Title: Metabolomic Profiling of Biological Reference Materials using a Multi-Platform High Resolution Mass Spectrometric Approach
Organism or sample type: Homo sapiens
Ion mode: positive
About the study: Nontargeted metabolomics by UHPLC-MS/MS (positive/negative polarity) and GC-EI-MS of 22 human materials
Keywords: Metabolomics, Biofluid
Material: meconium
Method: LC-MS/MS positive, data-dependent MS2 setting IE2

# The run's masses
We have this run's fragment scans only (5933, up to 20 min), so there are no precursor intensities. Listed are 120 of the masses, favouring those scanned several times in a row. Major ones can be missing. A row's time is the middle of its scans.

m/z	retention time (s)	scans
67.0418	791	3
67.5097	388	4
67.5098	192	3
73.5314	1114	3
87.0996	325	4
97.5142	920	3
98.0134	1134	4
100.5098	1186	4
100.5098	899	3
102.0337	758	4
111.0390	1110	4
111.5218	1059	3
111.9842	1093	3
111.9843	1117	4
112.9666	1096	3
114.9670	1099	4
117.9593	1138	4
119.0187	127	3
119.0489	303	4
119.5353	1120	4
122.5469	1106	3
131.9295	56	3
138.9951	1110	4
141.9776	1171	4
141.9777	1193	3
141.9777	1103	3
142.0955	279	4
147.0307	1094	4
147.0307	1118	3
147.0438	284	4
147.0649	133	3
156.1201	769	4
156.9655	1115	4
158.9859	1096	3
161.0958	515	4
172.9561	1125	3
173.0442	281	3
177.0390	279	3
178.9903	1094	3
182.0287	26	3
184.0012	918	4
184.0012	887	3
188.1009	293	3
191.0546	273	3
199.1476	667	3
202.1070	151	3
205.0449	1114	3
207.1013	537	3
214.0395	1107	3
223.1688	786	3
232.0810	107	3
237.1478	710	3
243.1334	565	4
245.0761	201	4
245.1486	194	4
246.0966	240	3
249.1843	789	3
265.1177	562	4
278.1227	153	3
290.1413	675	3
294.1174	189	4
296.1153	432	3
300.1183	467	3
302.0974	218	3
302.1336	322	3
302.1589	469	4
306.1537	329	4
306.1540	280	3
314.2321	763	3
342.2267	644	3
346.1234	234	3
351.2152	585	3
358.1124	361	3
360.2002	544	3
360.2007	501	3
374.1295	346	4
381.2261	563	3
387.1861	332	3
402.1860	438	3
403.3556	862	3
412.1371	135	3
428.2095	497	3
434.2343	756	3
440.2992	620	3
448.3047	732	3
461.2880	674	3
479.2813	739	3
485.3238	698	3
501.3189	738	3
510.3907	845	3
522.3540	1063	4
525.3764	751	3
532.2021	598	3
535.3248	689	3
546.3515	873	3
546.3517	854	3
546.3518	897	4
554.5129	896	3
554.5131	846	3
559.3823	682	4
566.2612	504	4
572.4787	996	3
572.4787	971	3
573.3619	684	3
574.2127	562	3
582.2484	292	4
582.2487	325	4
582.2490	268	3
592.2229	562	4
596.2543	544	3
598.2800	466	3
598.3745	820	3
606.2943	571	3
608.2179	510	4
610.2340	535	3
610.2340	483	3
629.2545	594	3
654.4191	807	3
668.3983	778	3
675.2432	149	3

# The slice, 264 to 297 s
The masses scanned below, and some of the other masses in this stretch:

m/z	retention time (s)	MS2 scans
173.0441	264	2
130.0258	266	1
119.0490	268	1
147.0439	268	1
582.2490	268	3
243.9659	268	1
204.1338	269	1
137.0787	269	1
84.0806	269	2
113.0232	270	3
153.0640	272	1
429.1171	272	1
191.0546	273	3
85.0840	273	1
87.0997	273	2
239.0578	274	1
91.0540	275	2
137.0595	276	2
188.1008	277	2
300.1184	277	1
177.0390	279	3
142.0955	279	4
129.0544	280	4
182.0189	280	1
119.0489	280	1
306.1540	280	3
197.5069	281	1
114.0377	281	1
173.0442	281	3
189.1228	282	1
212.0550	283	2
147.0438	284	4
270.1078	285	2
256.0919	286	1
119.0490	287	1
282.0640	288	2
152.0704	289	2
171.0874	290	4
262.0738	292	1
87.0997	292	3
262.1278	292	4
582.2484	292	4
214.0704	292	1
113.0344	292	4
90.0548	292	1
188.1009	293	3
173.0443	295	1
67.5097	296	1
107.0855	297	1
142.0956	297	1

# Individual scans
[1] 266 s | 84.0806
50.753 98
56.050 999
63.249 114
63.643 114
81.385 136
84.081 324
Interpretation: Neutral losses: C2H4 to 56.050. C5H10N+; most likely C5H9N as [M+H]+. No structure assigned. A better scan would help confirm this.
Possible structures for C5H9N [M+H]+ (probability): 2-Methylbutyronitrile, CCC(C)C#N 0.12; 1-methyl-1-azaspiro[2.2]pentane, CN1CC12CC2 0.03; other 0.85

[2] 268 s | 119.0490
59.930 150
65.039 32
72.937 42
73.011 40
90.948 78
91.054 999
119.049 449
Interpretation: Neutral losses: CO to 91.054. Ion formula probably C8H7O+. May be an in-source fragment.

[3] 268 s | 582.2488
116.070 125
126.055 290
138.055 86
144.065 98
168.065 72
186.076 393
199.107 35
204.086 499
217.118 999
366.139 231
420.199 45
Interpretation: C23H40N3O14+; most likely C23H39N3O14 as [M+H]+. No structure assigned.
Possible structures for C23H39N3O14 [M+H]+ (probability): CC(=O)NC1C(OC(C)C(N)C(=O)N2CCCC2C(=O)O)OC(CO)C(O)C1OC1OC(CO)C(O)C(O)C1O (in silico) 0.16; other 0.84

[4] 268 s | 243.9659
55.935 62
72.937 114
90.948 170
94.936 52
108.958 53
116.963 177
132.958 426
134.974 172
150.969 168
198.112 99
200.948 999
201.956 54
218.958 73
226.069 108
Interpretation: Likely inorganic or metal-containing ion.

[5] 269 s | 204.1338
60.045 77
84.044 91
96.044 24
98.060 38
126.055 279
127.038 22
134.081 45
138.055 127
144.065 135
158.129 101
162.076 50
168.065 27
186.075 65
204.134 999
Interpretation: Neutral losses: CH2O2 to 158.129. Ion formula probably C8H18N3O3+.

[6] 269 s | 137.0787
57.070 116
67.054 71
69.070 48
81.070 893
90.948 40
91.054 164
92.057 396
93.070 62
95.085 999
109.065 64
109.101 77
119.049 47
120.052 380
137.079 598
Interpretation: Neutral losses: NH3 to 120.052, CH3NO to 92.057. The ion is C8H10NO+. The selected precursor is its M+1 isotope peak.

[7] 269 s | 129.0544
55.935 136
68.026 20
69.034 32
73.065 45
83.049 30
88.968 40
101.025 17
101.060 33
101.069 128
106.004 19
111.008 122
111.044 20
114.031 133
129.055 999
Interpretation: Neutral losses: H2O to 111.044, CO to 101.060, CH2O2 to 83.049, C2H4O2 to 69.034. C6H9O3+; most likely C6H8O3 as [M+H]+. No structure assigned.

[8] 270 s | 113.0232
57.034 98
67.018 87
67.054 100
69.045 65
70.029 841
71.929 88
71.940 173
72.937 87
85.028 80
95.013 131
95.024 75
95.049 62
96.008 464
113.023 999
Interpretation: Neutral losses: H2O to 95.013, CH2O2 to 67.018. The ion is C5H5O3+. A better scan would help confirm this.

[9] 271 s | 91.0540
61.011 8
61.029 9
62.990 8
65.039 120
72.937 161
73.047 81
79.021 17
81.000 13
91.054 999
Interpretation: Ion formula probably C7H7+. May be an in-source fragment.

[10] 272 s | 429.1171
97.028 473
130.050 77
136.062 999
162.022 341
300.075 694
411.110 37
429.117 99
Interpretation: Neutral losses: C5H7NO3 to 300.075. Low-mass fragments fit 136.062 C5H6N5+, 130.050 C5H8NO3+, 97.028 C5H5O2+.

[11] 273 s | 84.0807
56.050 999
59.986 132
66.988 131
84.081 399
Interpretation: C5H10N+; most likely C5H9N as [M+H]+. No structure assigned.
Possible structures for C5H9N [M+H]+ (probability): Pentanenitrile, CCCCC#N 0.34; 2-Methylbutyronitrile, CCC(C)C#N 0.05; other 0.61

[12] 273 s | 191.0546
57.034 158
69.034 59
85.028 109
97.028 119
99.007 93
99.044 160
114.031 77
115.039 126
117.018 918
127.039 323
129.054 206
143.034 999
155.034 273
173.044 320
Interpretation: The ion is C7H11O6+.

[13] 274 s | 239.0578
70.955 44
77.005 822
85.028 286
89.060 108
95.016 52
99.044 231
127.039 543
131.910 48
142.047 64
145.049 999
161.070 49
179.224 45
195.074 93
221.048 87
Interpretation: Ion formula probably C8H15O6S+.
Possible structures for C8H14O6S [M+H]+ (probability): OCC1OC(OCC=S)C(O)C(O)C1O 0.11; CC(=O)SC1OC(CO)C(O)C(O)C1O 0.07; other 0.82

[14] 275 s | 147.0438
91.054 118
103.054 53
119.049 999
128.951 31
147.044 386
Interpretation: The ion is C9H7O2+. May be an in-source fragment.

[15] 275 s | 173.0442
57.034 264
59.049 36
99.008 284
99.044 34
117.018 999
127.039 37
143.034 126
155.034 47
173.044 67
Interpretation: The ion is C7H9O5+.

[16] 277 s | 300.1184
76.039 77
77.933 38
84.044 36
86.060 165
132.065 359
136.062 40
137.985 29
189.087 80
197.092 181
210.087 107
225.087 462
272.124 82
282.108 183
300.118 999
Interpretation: The ion is C12H18N3O6+.
Possible structures for C12H19N3O7 [M+H-H2O]+ (probability): NC(CCC(=O)O)C(=O)N1CC(O)CC1C(=O)NCC(=O)O (in silico) 0.12; NC(CCC(=O)O)C(=O)N1CCC(O)C1C(=O)NCC(=O)O (in silico) 0.04; other 0.84

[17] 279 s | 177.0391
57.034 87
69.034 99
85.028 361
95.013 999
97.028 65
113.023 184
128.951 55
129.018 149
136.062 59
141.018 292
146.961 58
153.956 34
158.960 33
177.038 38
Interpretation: [M+H]+ of Ascorbic acid (C6H8O6); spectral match. O=C1OC(C(O)CO)C(O)=C1O Ambiguous: OCC(O)c1oc(O)c(O)c1O fits too.

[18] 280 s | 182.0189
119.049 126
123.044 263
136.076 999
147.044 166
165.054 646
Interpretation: Unassigned.

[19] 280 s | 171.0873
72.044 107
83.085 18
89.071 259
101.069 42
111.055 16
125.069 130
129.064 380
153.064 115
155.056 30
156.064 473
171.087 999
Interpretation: The ion is C6H11N4O2+. A better scan would help confirm this.

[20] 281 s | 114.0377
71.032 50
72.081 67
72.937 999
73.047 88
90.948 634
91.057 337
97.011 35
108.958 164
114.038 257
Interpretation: Ion formula probably C4H5N2O2+. The selected precursor is its M+1 isotope peak.

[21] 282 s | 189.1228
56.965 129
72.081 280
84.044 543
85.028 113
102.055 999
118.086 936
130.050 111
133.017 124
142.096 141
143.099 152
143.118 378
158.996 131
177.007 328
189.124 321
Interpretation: C8H17N2O3+; most likely C8H16N2O3 as [M+H]+. No structure assigned.

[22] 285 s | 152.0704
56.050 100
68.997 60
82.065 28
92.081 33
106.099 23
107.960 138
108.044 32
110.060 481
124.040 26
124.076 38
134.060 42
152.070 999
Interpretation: The ion is C8H10NO2+.

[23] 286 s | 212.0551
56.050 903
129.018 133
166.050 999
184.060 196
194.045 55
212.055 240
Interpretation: The ion is C9H10NO5+. Class: Carboxylic acids and derivatives.

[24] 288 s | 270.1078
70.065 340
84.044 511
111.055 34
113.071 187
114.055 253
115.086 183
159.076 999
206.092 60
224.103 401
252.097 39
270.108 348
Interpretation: The ion is C11H16N3O5+.

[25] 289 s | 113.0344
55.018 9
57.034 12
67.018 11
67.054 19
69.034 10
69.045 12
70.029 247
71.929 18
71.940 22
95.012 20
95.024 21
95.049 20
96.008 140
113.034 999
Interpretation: [M+H]+, C4H4N2O2, O=c1cc[nH]c(=O)[nH]1, Uracil [level 2]

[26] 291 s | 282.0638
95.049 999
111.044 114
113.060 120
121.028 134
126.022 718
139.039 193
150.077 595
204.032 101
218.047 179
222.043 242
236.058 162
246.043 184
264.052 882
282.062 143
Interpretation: Neutral losses: H2O to 264.052, 2 H2O to 246.043, C2H4O2 to 222.043, CH2O2 + H2O to 218.047. Ion formula probably C9H16NO7S+.

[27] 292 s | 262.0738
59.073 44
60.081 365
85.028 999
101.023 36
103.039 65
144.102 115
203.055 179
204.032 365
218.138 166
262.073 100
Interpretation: Ion formula probably C10H16NO5S+.

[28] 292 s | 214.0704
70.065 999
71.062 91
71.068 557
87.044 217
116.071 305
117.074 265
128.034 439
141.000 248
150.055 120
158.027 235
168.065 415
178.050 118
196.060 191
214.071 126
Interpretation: The ion is C9H12NO5+.

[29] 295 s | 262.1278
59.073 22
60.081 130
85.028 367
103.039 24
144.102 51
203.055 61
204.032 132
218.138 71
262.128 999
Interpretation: Level 3: CAR 4:1;O2 | C11H19NO6 | [M+H]+.

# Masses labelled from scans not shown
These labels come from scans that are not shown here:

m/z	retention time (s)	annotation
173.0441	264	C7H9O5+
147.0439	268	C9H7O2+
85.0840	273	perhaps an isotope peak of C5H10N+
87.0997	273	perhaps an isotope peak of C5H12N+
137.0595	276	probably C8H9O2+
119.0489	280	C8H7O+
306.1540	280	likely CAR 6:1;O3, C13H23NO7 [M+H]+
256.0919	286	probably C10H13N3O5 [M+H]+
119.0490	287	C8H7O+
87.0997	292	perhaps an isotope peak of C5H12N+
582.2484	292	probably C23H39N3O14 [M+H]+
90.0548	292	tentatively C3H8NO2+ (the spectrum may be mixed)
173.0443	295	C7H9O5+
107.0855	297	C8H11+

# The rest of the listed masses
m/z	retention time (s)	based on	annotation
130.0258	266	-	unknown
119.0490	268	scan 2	tentatively C8H7O+
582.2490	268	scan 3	probably C23H39N3O14 [M+H]+
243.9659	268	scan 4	probably an inorganic or metal-containing ion
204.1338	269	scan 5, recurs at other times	tentatively C8H18N3O3+ (perhaps background, or a peak's tail)
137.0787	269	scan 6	perhaps an isotope peak of C8H10NO+
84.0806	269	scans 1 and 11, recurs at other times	probably C5H9N [M+H]+ (perhaps background, or a peak's tail)
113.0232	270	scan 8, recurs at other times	probably C5H5O3+ (perhaps background, or a peak's tail)
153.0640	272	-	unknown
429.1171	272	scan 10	unknown
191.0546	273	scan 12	C7H11O6+
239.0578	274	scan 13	tentatively C8H15O6S+
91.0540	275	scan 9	tentatively C7H7+
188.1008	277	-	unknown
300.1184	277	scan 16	C12H18N3O6+
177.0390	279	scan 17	putatively Ascorbic acid or an isomer, C6H8O6 [M+H]+
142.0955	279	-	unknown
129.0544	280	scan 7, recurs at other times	probably C6H8O3 [M+H]+ (perhaps background, or a peak's tail)
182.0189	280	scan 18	unknown
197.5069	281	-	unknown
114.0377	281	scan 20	perhaps an isotope peak of C4H5N2O2+
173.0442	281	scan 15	C7H9O5+
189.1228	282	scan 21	probably C8H16N2O3 [M+H]+
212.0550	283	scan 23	C9H10NO5+
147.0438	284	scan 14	C9H7O2+
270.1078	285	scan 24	C11H16N3O5+
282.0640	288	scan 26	tentatively C9H16NO7S+
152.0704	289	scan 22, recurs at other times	C8H10NO2+ (perhaps background, or a peak's tail)
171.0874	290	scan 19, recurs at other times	probably C6H11N4O2+ (perhaps background, or a peak's tail)
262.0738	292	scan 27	tentatively C10H16NO5S+
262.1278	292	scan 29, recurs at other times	CAR 4:1;O2, C11H19NO6 [M+H]+ (perhaps background, or a peak's tail)
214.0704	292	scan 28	C9H12NO5+
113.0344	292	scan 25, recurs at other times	putatively Uracil, C4H4N2O2 [M+H]+ (perhaps background, or a peak's tail)
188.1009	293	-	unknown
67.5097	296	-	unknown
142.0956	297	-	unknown